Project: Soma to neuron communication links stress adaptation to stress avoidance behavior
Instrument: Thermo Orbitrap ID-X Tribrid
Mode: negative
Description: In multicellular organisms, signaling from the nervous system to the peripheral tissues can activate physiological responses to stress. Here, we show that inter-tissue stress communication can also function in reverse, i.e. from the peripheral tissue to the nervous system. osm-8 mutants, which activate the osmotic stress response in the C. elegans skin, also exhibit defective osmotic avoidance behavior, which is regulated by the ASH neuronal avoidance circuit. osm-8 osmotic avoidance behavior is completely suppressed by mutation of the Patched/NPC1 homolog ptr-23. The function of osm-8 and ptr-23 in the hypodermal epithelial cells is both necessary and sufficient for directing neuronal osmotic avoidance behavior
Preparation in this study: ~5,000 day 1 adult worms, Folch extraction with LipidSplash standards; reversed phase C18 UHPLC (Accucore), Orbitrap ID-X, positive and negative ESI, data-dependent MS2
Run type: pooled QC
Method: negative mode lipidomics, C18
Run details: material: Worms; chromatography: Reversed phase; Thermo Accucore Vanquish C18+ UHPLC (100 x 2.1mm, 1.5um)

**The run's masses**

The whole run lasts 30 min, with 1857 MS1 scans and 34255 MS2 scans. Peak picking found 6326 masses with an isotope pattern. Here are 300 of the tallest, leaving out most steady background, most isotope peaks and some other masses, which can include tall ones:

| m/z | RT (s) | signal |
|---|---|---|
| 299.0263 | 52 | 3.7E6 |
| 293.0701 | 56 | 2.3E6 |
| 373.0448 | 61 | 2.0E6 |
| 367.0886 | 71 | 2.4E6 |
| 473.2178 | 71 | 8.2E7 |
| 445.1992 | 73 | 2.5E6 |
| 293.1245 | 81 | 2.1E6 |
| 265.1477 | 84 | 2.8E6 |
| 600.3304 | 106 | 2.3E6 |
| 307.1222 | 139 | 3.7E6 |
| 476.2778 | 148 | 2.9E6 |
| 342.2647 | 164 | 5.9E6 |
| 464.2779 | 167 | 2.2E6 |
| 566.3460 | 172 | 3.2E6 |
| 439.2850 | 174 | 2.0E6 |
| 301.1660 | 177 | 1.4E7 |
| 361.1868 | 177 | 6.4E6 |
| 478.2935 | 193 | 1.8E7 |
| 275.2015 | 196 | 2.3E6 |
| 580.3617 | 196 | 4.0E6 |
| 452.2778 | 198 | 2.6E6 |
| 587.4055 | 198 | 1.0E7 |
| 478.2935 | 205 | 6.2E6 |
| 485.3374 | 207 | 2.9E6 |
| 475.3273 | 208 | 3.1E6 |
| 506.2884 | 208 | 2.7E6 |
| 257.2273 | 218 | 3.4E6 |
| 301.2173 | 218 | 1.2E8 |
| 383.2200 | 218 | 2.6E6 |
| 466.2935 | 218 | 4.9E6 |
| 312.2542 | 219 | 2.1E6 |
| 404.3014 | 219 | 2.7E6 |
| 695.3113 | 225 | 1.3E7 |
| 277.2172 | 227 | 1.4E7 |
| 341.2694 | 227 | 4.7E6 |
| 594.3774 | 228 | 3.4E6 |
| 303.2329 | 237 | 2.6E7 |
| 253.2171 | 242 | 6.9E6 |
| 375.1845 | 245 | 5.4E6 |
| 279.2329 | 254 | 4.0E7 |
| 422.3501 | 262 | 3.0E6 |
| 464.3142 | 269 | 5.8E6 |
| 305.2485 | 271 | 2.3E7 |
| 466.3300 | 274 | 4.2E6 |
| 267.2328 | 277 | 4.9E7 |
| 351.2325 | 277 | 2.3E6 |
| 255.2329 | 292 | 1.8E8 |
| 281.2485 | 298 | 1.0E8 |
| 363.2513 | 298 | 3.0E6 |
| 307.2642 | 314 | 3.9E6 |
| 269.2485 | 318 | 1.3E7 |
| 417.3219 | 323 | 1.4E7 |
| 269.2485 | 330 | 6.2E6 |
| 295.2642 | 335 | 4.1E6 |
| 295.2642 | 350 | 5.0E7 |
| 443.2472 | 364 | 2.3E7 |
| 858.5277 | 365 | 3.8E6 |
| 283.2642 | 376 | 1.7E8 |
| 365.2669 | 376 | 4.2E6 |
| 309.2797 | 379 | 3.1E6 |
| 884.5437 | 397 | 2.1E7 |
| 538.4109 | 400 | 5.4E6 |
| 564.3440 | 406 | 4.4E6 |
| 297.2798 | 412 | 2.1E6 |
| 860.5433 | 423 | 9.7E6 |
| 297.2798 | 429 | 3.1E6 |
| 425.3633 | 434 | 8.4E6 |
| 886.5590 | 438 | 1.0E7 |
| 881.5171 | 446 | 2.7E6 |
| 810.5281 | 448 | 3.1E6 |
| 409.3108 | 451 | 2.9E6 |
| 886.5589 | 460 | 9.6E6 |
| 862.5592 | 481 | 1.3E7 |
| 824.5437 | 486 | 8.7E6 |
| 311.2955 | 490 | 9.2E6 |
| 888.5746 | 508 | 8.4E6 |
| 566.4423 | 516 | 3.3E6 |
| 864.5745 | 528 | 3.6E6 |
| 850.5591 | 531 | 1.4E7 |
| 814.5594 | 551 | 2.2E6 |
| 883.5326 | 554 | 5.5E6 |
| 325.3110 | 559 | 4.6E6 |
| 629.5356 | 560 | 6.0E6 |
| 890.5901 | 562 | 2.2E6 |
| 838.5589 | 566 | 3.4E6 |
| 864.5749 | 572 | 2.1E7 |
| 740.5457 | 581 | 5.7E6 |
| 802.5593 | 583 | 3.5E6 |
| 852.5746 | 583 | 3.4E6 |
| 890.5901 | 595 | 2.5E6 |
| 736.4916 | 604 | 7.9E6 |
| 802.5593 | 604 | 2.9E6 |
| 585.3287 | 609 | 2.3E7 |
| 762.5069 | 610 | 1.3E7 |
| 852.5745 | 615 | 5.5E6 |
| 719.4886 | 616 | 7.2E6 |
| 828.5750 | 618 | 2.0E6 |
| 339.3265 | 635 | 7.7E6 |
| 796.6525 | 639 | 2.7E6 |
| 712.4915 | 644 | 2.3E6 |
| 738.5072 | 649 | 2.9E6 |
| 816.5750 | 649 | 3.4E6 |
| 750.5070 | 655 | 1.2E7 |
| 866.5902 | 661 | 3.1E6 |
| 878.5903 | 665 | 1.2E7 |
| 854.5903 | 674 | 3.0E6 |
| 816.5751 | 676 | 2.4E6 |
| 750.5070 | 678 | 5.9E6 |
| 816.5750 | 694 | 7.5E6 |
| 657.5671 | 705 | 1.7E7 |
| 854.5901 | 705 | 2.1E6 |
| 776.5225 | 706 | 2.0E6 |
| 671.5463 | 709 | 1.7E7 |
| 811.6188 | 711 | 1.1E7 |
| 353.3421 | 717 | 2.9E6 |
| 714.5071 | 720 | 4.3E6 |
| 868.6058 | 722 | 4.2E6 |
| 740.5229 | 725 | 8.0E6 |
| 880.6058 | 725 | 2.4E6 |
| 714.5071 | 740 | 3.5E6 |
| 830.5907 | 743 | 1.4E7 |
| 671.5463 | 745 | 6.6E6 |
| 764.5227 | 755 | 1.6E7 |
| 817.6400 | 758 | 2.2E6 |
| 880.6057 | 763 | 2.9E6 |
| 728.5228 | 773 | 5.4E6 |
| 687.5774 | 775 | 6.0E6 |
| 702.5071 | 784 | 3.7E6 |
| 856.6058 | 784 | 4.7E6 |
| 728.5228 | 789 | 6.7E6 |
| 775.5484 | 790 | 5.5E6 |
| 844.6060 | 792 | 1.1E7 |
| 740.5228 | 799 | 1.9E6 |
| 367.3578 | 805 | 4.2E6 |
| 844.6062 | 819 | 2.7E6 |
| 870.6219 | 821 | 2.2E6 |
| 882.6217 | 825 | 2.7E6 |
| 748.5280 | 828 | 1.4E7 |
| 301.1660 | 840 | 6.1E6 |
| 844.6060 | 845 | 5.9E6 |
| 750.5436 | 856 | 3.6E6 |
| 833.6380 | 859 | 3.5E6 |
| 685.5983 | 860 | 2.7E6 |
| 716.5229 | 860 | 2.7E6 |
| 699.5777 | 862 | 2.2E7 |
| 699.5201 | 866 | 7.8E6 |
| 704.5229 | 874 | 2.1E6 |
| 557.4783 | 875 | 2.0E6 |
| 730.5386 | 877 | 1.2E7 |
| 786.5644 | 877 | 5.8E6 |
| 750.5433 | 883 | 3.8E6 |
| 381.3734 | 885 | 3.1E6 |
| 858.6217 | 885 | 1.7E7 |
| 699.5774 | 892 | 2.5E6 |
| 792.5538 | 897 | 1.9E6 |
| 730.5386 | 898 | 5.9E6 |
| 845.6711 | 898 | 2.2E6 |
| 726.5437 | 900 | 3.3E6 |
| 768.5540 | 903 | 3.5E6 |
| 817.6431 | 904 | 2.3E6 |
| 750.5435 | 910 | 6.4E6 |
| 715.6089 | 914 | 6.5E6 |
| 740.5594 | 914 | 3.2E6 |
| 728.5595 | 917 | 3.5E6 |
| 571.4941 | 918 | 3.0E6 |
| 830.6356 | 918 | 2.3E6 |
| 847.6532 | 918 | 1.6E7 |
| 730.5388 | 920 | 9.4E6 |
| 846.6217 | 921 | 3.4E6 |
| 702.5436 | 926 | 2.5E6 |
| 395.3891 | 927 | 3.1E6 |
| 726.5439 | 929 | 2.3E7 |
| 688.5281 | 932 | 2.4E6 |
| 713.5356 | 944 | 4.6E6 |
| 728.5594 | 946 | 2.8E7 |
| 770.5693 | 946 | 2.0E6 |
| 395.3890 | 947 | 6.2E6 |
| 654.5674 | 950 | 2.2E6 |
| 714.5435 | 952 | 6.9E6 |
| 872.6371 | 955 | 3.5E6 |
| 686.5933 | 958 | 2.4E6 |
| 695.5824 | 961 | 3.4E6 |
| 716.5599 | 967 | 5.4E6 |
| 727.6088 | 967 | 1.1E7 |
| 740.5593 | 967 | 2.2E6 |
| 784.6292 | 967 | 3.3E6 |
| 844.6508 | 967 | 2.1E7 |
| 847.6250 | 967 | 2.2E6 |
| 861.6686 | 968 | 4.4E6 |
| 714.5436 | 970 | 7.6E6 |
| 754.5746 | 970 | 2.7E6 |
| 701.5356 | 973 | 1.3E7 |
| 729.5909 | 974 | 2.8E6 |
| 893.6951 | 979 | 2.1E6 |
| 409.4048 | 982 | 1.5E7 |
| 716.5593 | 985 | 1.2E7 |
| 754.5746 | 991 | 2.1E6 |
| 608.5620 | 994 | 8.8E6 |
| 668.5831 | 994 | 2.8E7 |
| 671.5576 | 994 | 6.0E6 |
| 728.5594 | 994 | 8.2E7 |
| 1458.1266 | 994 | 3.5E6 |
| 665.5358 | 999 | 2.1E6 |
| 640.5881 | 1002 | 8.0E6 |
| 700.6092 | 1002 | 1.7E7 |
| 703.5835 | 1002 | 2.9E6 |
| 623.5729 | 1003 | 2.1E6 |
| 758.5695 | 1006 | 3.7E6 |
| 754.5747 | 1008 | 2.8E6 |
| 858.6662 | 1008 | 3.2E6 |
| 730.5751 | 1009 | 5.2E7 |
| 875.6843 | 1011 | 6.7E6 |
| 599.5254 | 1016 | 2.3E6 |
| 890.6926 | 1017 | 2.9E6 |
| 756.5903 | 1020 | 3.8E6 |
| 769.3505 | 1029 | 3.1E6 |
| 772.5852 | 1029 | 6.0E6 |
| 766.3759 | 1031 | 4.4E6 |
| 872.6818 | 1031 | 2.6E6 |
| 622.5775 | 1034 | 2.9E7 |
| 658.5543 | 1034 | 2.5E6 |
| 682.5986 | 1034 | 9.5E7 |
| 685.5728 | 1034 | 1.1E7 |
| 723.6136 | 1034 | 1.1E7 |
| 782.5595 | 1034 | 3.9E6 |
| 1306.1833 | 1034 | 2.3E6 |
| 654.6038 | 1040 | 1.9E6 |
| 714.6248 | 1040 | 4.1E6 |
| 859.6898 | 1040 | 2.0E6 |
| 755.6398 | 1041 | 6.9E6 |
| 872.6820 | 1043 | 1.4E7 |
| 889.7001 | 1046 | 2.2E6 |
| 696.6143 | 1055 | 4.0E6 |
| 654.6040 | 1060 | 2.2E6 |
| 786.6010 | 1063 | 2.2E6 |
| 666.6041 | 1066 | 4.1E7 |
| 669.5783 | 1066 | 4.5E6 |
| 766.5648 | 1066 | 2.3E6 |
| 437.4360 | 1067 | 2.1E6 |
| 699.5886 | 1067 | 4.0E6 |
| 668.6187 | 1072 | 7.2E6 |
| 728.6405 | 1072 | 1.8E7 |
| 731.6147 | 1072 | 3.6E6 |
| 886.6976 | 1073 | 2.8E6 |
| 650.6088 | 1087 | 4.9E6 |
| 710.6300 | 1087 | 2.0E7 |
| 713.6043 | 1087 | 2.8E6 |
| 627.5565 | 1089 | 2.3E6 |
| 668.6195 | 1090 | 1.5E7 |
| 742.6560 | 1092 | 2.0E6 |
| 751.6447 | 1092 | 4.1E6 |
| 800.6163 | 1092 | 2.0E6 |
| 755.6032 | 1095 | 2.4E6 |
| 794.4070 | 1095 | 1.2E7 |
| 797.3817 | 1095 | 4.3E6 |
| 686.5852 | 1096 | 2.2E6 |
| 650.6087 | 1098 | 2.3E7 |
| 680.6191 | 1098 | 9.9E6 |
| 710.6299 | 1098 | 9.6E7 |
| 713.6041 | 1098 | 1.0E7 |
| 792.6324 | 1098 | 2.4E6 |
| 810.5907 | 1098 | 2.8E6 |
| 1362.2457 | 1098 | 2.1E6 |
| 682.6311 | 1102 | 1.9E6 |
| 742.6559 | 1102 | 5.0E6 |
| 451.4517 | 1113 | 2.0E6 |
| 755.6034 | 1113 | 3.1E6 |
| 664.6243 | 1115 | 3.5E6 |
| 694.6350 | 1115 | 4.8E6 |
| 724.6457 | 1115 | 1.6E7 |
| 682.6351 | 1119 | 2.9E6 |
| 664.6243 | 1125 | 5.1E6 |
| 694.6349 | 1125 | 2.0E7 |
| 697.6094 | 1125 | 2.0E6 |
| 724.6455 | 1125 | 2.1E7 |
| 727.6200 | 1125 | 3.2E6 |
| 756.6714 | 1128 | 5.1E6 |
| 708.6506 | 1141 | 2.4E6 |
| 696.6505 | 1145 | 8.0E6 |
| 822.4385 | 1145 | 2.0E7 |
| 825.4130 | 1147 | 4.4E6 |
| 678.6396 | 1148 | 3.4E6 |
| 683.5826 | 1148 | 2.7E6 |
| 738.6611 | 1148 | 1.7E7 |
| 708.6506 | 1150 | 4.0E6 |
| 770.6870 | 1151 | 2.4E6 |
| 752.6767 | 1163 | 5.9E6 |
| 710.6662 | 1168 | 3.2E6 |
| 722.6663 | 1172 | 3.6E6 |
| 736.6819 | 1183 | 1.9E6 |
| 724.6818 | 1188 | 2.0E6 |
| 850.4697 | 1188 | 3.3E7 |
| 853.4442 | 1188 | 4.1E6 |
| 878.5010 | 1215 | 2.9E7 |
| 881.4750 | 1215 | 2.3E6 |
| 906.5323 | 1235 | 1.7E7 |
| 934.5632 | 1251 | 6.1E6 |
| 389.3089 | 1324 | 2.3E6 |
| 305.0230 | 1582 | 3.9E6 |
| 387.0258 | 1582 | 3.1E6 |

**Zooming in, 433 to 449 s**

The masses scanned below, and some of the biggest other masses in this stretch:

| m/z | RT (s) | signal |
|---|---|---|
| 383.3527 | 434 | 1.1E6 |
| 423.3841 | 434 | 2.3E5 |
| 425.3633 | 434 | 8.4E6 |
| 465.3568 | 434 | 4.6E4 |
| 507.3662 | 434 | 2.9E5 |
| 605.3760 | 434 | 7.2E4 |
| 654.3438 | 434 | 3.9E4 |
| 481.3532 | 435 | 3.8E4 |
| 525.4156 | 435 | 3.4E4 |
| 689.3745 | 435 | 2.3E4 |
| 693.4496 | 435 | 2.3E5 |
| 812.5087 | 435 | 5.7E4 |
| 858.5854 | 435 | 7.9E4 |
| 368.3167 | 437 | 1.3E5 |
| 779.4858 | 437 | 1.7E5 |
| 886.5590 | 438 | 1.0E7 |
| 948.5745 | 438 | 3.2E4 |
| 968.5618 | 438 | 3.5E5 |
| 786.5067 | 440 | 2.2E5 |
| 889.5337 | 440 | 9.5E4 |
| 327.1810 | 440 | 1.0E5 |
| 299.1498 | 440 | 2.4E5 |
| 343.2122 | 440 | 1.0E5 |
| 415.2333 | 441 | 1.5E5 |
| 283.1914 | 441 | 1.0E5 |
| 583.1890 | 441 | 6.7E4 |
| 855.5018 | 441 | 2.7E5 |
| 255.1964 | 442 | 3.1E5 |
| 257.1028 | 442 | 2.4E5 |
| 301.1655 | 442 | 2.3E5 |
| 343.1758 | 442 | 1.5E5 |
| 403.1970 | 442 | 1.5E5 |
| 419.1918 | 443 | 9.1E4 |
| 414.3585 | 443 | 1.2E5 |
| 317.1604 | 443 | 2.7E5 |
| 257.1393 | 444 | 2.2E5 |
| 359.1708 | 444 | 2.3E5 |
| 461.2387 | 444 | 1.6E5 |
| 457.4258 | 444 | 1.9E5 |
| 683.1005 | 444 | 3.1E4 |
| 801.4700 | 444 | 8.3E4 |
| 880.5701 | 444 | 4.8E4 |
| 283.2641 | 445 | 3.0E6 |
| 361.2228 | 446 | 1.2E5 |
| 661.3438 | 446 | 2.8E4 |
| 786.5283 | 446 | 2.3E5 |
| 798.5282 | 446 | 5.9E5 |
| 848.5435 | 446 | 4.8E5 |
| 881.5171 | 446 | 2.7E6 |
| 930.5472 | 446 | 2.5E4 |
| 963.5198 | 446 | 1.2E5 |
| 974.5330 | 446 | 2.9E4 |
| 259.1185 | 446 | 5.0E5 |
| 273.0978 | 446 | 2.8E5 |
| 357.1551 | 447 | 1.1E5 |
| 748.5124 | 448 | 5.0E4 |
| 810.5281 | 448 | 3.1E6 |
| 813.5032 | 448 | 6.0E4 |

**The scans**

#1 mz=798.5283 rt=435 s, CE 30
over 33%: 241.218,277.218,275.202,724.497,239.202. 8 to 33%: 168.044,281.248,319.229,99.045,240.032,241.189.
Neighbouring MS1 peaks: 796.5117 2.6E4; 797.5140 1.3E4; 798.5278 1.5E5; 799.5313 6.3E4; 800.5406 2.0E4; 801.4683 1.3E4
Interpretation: Likely formula C41H74NO8P ([M+CH3COO]-, ion C43H77NO10P-). Confidence 0.94.
Peaks:
  m/z 281.248 C18H33O2-
  m/z 277.218 C18H29O2-
  m/z 275.202 C18H27O2-
  m/z 241.218 C15H29O2-
  m/z 239.202 C15H27O2-
  m/z 168.044 C4H11NO4P-
  m/z 99.045 C5H7O2-

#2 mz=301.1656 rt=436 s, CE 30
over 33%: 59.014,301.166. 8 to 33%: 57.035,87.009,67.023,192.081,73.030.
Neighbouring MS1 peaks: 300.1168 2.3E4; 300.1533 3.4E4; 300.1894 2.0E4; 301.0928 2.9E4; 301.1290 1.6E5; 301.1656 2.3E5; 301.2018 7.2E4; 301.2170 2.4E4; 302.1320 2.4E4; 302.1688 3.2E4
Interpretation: Ion formula C15H25O6-; adduct and structure open. Confidence 0.99.
Peaks:
  m/z 301.166 precursor
  m/z 87.009 C3H3O3-
  m/z 73.030 C3H5O2-
  m/z 59.014 C2H3O2-
  m/z 57.035 C3H5O-

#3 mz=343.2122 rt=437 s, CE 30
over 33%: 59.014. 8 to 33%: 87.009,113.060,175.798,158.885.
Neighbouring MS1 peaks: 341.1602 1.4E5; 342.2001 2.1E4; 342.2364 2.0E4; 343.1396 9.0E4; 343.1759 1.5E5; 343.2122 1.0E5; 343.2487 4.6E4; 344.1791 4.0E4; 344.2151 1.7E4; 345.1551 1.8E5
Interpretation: Ion formula C18H31O6-; adduct and structure open. Confidence 0.99.
Peaks:
  m/z 113.060 C6H9O2-
  m/z 87.009 C3H3O3-
  m/z 59.014 C2H3O2-

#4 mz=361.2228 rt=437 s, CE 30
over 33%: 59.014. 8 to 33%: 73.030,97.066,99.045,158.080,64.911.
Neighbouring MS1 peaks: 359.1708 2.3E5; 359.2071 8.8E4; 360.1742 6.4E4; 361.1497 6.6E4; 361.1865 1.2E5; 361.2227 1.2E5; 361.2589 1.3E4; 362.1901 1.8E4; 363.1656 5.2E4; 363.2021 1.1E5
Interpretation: Ion formula C18H33O7-; adduct and structure open. Confidence 0.99.
Peaks:
  m/z 99.045 C5H7O2-
  m/z 97.066 C6H9O-
  m/z 73.030 C3H5O2-
  m/z 59.014 C2H3O2-

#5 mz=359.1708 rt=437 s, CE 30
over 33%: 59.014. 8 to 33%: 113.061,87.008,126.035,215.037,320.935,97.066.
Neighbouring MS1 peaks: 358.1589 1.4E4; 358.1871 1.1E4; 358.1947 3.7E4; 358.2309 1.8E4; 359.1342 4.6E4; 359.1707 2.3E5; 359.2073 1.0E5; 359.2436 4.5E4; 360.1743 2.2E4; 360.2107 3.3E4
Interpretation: Ion formula C17H27O8-; adduct and structure open. Confidence 0.98.
Peaks:
  m/z 113.061 C6H9O2-
  m/z 97.066 C6H9O-
  m/z 87.008 C3H3O3-
  m/z 59.014 C2H3O2-

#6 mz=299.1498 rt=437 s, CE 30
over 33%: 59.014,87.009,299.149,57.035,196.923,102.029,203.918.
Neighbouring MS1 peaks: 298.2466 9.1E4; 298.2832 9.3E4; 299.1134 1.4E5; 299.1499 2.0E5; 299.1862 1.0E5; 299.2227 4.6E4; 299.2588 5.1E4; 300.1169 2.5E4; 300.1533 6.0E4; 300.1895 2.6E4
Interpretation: Ion formula C15H23O6-; adduct and structure open. Confidence 0.98.
Peaks:
  m/z 299.149 precursor
  m/z 87.009 C3H3O3-
  m/z 59.014 C2H3O2-
  m/z 57.035 C3H5O-

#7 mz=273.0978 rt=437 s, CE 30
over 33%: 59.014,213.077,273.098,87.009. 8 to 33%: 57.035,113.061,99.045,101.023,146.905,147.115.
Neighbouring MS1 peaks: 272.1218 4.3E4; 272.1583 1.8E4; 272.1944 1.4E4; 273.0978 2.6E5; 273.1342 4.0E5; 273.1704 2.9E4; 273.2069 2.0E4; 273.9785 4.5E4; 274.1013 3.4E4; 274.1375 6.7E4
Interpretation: Ion formula C12H17O7-; adduct and structure open. Confidence 0.99.
Peaks:
  m/z 273.098 precursor
  m/z 213.077 C10H13O5- (C2H4O2 lost)
  m/z 113.061 C6H9O2-
  m/z 101.023 C4H5O3-
  m/z 99.045 C5H7O2-
  m/z 87.009 C3H3O3-
  m/z 59.014 C2H3O2-
  m/z 57.035 C3H5O-

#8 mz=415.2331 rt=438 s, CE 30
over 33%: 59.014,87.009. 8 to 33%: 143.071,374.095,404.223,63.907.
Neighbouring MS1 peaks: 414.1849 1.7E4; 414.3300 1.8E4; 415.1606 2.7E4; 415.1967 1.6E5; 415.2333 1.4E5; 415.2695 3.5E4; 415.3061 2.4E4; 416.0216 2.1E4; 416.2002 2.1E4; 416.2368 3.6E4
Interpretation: Ion formula C21H35O8-; adduct and structure open. Confidence 0.98.
Peaks:
  m/z 143.071 C7H11O3-
  m/z 87.009 C3H3O3-
  m/z 59.014 C2H3O2-

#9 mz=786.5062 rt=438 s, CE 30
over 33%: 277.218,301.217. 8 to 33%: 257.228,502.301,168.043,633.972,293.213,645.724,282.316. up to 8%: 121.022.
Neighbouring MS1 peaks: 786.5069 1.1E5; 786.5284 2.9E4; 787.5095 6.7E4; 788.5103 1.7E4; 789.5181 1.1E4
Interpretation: Likely formula C45H74NO8P ([M-H]-, ion C45H73NO8P-). Confidence 0.98. Likely class: Glycerophospholipids.
Peaks:
  m/z 301.217 C20H29O2-
  m/z 293.213 C18H29O3-
  m/z 282.316 C19H40N-
  m/z 277.218 C18H29O2-
  m/z 257.228 C19H29-
  m/z 168.043 C4H11NO4P-
Candidates for C45H74NO8P [M-H]-, with the chance of each:
  0.18 CCC=CCC=CCC=CCC=CCC=CCCCC(=O)OC(COC(=O)CCCCC=CCC=CCC=CCCCCC)COP(=O)(O)OCCN(C)C
  0.17 CCC=CCC=CCC=CCC=CCC=CCCCC(=O)OCC(COP(=O)(O)OCCN(C)C)OC(=O)CCCCCCCC=CCC=CCC=CCC
  0.65 not listed

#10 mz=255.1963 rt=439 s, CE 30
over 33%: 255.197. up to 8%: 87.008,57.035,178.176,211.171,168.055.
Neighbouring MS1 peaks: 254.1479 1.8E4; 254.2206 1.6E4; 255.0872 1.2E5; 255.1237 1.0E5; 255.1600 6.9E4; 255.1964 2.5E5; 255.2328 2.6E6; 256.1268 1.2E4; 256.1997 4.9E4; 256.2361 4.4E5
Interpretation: Ion formula C15H27O3-; adduct and structure open. Confidence 0.97.
Peaks:
  m/z 255.197 precursor
  m/z 211.171 C13H23O2- (C2H4O lost)
  m/z 87.008 C3H3O3-
  m/z 57.035 C3H5O-
Candidates for C15H28O3 [M-H]-, with the chance of each:
  0.09 Mucrolidin, CC(C)C1CCC2(C)C(O)CCC(C)(O)C2C1O
  0.03 CC(C)C1CCC(C)(C(C)C(C)O)CC1C(=O)O
  0.88 not listed

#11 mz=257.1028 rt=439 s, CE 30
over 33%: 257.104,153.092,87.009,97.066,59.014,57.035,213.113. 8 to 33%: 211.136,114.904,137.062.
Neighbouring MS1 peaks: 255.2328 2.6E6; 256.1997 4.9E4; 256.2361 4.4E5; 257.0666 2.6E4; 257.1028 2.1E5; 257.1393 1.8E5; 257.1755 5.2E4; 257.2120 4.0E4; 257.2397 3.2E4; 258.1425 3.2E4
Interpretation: Ion formula C12H17O6-; adduct and structure open. Confidence 0.99.
Peaks:
  m/z 257.104 precursor
  m/z 213.113 C11H17O4- (CO2 lost)
  m/z 153.092 C9H13O2-
  m/z 97.066 C6H9O-
  m/z 87.009 C3H3O3-
  m/z 59.014 C2H3O2-
  m/z 57.035 C3H5O-

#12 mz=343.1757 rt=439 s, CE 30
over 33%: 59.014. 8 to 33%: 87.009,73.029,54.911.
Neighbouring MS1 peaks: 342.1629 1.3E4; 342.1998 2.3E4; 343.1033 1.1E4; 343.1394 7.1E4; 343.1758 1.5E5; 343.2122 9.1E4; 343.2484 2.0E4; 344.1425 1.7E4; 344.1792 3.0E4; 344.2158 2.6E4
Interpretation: Ion formula C17H27O7-; adduct and structure open. Confidence 0.94.
Peaks:
  m/z 87.009 C3H3O3-
  m/z 73.029 C3H5O2-
  m/z 59.014 C2H3O2-

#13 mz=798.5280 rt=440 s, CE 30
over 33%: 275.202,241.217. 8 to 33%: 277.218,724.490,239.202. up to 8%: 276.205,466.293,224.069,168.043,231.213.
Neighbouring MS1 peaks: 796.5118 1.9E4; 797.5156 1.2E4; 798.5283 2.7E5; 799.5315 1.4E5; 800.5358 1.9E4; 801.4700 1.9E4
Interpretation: PC 15:0_18:4, C41H74NO8P, [M+CH3COO]-; phosphatidylcholine by its class-specific fragments.
Peaks:
  m/z 724.490 C40H71NO8P- (C3H6O2 lost)
  m/z 466.293 C22H45NO7P-
  m/z 277.218 C18H29O2-
  m/z 275.202 C18H27O2-
  m/z 241.217 C15H29O2-
  m/z 239.202 C15H27O2-
  m/z 224.069 C7H15NO5P-
  m/z 168.043 C4H11NO4P-

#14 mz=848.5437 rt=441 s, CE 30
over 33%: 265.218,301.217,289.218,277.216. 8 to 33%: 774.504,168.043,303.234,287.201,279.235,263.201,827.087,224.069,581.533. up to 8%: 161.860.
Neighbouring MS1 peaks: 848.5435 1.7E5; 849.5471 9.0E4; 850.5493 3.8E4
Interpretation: Fragments are those of a phosphatidylcholine. Mass fits PC 37:7, C45H76NO8P, as [M+CH3COO]-.
Peaks:
  m/z 303.234 C20H31O2-
  m/z 301.217 C20H29O2-
  m/z 289.218 C19H29O2-
  m/z 287.201 C19H27O2-
  m/z 265.218 C17H29O2-
  m/z 263.201 C17H27O2-
  m/z 224.069 C7H15NO5P-
  m/z 168.043 C4H11NO4P-

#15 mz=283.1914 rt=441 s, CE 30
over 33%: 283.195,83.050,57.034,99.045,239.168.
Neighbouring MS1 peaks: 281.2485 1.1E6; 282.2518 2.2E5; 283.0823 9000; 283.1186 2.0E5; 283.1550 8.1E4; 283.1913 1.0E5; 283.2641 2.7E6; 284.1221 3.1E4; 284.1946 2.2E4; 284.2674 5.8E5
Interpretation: Ion formula C16H27O4-; adduct and structure open. Confidence 0.93.
Peaks:
  m/z 99.045 C5H7O2-
  m/z 83.050 C5H7O-
  m/z 57.034 C3H5O-

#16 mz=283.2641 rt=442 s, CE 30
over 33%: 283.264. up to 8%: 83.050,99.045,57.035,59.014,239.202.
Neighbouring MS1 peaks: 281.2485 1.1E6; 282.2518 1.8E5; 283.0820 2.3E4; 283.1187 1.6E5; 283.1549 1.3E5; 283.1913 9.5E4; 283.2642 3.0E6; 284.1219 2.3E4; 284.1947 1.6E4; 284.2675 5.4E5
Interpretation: Likely formula C18H36O2 ([M-H]-, ion C18H35O2-). Confidence 0.96. Likely class: Fatty Acyls.
Peaks:
  m/z 283.264 precursor
  m/z 239.202 C15H27O2- (C3H8 lost)
  m/z 99.045 C5H7O2-
  m/z 83.050 C5H7O-
  m/z 59.014 C2H3O2-
  m/z 57.035 C3H5O-

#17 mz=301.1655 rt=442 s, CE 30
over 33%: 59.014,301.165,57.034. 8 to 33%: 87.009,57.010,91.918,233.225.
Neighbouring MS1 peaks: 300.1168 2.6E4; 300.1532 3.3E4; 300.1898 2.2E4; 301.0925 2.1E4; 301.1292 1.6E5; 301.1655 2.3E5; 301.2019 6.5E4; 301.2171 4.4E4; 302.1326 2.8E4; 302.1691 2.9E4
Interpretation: Ion formula C15H25O6-; adduct and structure open. Confidence 0.99.
Peaks:
  m/z 301.165 precursor
  m/z 87.009 C3H3O3-
  m/z 59.014 C2H3O2-
  m/z 57.034 C3H5O-

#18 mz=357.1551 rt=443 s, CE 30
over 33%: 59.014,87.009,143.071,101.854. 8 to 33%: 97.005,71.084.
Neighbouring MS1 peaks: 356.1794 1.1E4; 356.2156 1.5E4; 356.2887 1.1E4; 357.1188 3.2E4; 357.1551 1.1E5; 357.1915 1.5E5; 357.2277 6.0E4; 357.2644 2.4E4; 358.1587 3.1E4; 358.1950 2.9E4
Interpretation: Ion formula C17H25O8-; adduct and structure open. Confidence 0.96.
Peaks:
  m/z 143.071 C7H11O3-
  m/z 87.009 C3H3O3-
  m/z 59.014 C2H3O2-

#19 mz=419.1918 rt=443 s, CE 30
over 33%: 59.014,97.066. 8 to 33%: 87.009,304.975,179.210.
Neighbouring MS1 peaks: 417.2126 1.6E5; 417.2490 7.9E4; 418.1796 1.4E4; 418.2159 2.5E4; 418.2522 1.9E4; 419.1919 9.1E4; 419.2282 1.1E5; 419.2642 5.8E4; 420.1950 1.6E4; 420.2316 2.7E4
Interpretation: Ion formula C19H31O10-; adduct and structure open. Confidence 0.92.
Peaks:
  m/z 97.066 C6H9O-
  m/z 87.009 C3H3O3-
  m/z 59.014 C2H3O2-

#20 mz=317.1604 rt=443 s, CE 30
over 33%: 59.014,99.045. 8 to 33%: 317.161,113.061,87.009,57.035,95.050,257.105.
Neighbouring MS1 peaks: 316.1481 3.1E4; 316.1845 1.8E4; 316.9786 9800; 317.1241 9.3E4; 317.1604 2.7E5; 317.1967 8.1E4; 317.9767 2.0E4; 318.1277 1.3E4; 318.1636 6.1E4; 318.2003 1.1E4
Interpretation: Ion formula C15H25O7-; adduct and structure open. Confidence 0.92.
Peaks:
  m/z 317.161 precursor
  m/z 113.061 C6H9O2-
  m/z 99.045 C5H7O2-
  m/z 95.050 C6H7O-
  m/z 87.009 C3H3O3-
  m/z 59.014 C2H3O2-
  m/z 57.035 C3H5O-

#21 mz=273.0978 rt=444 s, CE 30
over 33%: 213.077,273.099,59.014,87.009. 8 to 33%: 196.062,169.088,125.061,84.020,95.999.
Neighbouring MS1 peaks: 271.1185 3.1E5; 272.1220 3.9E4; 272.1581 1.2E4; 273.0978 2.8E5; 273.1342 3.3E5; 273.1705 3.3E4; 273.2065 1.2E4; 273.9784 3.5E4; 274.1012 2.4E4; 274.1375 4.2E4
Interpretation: Ion formula C12H17O7-; adduct and structure open. Confidence 0.99.
Peaks:
  m/z 273.099 precursor
  m/z 213.077 C10H13O5- (C2H4O2 lost)
  m/z 125.061 C7H9O2-
  m/z 87.009 C3H3O3-
  m/z 59.014 C2H3O2-

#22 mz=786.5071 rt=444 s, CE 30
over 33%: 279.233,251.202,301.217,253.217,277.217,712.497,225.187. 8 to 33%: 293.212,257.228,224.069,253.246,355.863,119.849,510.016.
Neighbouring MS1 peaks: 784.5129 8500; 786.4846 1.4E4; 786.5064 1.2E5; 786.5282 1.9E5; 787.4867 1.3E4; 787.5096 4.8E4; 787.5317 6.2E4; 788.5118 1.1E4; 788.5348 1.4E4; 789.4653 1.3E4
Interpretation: Likely formula C45H74NO8P ([M-H]-, ion C45H73NO8P-). Confidence 0.99. Likely class: Glycerophospholipids.
Peaks:
  m/z 301.217 C20H29O2-
  m/z 293.212 C18H29O3-
  m/z 279.233 C18H31O2-
  m/z 277.217 C18H29O2-
  m/z 257.228 C19H29-
  m/z 253.217 C16H29O2-
  m/z 251.202 C16H27O2-
  m/z 225.187 C14H25O2-
  m/z 224.069 C7H15NO5P-
Candidates for C45H74NO8P [M-H]-, with the chance of each:
  0.21 CCC=CCC=CCC=CCC=CCC=CCCCC(=O)OC(COC(=O)CCCCCCCC=CCC=CCC=CCC)COP(=O)(O)OCCN(C)C
  0.14 CCC=CCC=CCC=CCC=CCC=CCCCC(=O)OCC(COP(=O)(O)OCCN(C)C)OC(=O)CCCCCCCC=CCC=CCC=CCC
  0.65 not listed

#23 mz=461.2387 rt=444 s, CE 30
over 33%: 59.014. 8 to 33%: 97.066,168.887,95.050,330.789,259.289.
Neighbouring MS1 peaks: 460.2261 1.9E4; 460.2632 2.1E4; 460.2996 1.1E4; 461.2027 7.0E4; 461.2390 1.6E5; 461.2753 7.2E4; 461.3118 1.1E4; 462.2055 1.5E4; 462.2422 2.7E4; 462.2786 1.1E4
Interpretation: Ion formula C22H37O10-; adduct and structure open. Confidence 0.95.
Peaks:
  m/z 97.066 C6H9O-
  m/z 95.050 C6H7O-
  m/z 59.014 C2H3O2-

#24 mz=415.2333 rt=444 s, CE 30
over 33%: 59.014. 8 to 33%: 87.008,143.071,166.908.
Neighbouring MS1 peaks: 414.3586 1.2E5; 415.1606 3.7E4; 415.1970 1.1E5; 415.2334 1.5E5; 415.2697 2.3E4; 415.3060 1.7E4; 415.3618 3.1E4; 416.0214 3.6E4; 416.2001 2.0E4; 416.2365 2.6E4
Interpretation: Ion formula C21H35O8-; adduct and structure open. Confidence 0.98.
Peaks:
  m/z 143.071 C7H11O3-
  m/z 87.008 C3H3O3-
  m/z 59.014 C2H3O2-

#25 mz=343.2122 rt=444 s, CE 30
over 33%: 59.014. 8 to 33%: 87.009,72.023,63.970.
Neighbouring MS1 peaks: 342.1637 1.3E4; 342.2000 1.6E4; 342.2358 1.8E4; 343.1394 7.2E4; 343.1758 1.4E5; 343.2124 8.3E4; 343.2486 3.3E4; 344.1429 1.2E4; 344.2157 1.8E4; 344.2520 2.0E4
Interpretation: Ion formula C18H31O6-; adduct and structure open. Confidence 0.98.
Peaks:
  m/z 87.009 C3H3O3-
  m/z 59.014 C2H3O2-

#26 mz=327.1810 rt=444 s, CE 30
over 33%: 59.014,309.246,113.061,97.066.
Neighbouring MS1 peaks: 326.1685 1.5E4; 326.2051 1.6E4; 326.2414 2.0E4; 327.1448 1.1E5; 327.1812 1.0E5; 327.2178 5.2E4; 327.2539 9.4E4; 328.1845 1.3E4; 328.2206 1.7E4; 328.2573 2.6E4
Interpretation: Ion formula C17H27O6-; adduct and structure open. Confidence 0.92.
Peaks:
  m/z 113.061 C6H9O2-
  m/z 97.066 C6H9O-
  m/z 59.014 C2H3O2-

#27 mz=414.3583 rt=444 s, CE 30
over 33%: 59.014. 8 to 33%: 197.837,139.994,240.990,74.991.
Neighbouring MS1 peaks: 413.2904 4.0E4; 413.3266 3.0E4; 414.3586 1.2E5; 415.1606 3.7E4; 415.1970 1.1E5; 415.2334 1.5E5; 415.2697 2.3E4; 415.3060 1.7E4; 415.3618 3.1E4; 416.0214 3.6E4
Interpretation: Ion formula C24H48NO4-; adduct and structure open. Confidence 0.96.
Peaks:
  m/z 59.014 C2H3O2-

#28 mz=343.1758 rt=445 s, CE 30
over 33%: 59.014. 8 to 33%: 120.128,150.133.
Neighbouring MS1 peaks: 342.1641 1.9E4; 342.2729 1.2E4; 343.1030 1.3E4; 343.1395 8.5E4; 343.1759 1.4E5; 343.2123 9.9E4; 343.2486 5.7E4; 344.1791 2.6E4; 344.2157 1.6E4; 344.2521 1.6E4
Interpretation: Ion formula C17H27O7-; adduct and structure open. Confidence 0.97.
Peaks:
  m/z 59.014 C2H3O2-

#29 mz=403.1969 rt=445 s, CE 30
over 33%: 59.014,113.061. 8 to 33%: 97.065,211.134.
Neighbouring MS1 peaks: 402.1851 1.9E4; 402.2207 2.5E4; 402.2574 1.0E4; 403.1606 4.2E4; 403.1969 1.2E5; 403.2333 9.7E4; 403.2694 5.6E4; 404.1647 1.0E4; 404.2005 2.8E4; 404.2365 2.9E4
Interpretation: Ion formula C19H31O9-; adduct and structure open. Confidence 0.99.
Peaks:
  m/z 211.134 C12H19O3-
  m/z 113.061 C6H9O2-
  m/z 97.065 C6H9O-
  m/z 59.014 C2H3O2-

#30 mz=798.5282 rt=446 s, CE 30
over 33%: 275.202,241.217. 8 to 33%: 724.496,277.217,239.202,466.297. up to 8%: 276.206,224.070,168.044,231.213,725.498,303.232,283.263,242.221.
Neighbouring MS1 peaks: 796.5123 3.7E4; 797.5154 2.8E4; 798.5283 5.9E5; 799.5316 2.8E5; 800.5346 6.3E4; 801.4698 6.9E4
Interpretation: Fragments are those of a phosphatidylcholine. Mass fits PC 15:0_18:4, C41H74NO8P, as [M+CH3COO]-.
Peaks:
  m/z 277.217 C18H29O2-
  m/z 275.202 C18H27O2-
  m/z 241.217 C15H29O2-
  m/z 239.202 C15H27O2-

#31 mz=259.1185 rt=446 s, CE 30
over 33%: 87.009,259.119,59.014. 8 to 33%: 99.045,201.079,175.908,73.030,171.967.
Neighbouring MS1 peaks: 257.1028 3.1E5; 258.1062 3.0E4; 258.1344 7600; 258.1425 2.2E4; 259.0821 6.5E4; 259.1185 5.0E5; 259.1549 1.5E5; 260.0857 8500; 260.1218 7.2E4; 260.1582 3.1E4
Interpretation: Ion formula C12H19O6-; adduct and structure open. Confidence 1.00.
Peaks:
  m/z 259.119 precursor
  m/z 99.045 C5H7O2-
  m/z 87.009 C3H3O3-
  m/z 73.030 C3H5O2-
  m/z 59.014 C2H3O2-

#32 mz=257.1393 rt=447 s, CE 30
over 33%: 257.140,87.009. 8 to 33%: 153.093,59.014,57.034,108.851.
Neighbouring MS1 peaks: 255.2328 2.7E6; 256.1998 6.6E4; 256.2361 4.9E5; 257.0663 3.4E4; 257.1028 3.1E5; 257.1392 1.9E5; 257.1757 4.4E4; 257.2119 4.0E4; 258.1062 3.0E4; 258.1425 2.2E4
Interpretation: Ion formula C13H21O5-; adduct and structure open. Confidence 0.96.
Peaks:
  m/z 257.140 precursor
  m/z 153.093 C9H13O2-
  m/z 87.009 C3H3O3-
  m/z 59.014 C2H3O2-
  m/z 57.034 C3H5O-

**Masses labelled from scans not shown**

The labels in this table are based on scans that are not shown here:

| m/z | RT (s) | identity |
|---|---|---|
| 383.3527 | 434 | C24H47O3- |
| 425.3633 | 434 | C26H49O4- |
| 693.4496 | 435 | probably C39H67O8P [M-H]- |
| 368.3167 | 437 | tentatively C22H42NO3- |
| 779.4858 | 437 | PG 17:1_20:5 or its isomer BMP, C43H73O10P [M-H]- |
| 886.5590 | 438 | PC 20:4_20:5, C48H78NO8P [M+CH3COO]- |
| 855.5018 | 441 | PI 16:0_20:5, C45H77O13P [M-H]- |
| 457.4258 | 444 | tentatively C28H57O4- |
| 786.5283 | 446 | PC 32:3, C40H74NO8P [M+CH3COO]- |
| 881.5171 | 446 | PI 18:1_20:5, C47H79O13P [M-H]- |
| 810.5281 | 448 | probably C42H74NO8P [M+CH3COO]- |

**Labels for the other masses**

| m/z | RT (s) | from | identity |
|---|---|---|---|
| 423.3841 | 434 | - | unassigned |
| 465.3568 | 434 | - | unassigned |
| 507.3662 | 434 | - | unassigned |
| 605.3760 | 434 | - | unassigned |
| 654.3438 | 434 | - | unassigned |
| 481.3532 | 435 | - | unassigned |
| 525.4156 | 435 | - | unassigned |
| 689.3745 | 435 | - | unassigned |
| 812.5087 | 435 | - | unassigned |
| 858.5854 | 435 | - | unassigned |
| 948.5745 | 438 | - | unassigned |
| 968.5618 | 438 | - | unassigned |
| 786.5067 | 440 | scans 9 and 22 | probably C45H74NO8P [M-H]- |
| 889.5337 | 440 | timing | probably [M+NO3]- of the molecule that gives 886.5590 (PC 20:4_20:5) |
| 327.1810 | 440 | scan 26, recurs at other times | C17H27O6- (perhaps background, or a peak's tail) |
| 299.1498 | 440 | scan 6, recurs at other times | C15H23O6- (perhaps background, or a peak's tail) |
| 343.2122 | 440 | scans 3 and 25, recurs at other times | C18H31O6- (perhaps background, or a peak's tail) |
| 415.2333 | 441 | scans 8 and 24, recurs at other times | C21H35O8- (perhaps background, or a peak's tail) |
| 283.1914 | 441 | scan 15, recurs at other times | C16H27O4- (perhaps background, or a peak's tail) |
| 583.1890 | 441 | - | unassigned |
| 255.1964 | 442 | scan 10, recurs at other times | C15H27O3- (perhaps background, or a peak's tail) |
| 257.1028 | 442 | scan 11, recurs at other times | C12H17O6- (perhaps background, or a peak's tail) |
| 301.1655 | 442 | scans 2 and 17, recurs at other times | C15H25O6- (perhaps background, or a peak's tail) |
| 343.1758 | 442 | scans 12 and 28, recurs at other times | C17H27O7- (perhaps background, or a peak's tail) |
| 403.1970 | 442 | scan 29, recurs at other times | C19H31O9- (perhaps background, or a peak's tail) |
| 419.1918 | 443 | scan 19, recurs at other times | C19H31O10- (perhaps background, or a peak's tail) |
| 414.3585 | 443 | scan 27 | C24H48NO4- |
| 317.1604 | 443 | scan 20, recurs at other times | C15H25O7- (perhaps background, or a peak's tail) |
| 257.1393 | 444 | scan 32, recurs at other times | C13H21O5- (perhaps background, or a peak's tail) |
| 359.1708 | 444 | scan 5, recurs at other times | C17H27O8- (perhaps background, or a peak's tail) |
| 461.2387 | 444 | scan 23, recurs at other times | C22H37O10- (perhaps background, or a peak's tail) |
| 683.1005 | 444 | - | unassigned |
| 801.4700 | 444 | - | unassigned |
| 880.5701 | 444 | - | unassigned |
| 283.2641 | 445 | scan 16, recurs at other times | probably C18H36O2 [M-H]- (perhaps background, or a peak's tail) |
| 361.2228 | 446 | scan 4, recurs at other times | C18H33O7- (perhaps background, or a peak's tail) |
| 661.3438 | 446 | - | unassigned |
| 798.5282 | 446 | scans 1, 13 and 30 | PC 15:0_18:4, C41H74NO8P [M+CH3COO]- |
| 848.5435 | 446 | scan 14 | PC 37:7, C45H76NO8P [M+CH3COO]- |
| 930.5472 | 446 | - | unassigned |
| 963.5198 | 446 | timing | probably [M-H+CH3COONa]- of the molecule that gives 881.5171 (PI 18:1_20:5) |
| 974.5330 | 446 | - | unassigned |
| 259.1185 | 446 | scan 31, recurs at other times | C12H19O6- (perhaps background, or a peak's tail) |
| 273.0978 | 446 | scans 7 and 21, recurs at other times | C12H17O7- (perhaps background, or a peak's tail) |
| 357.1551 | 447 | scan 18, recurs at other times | C17H25O8- (perhaps background, or a peak's tail) |
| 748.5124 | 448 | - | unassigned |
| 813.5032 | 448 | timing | probably [M+NO3]- of the molecule that gives 810.5281 (C42H74NO8P) |

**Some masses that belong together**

- At 438 s, 2 masses probably come from one molecule, PC 20:4_20:5 (C48H78NO8P): 886.5590 [M+CH3COO]- and 889.5337 [M+NO3]-.
- At 446 s, 2 masses probably come from one molecule, PI 18:1_20:5 (C47H79O13P): 881.5171 [M-H]- and 963.5198 [M-H+CH3COONa]-.
- At 448 s, 2 masses probably come from one molecule, C42H74NO8P: 810.5281 [M+CH3COO]- and 813.5032 [M+NO3]-.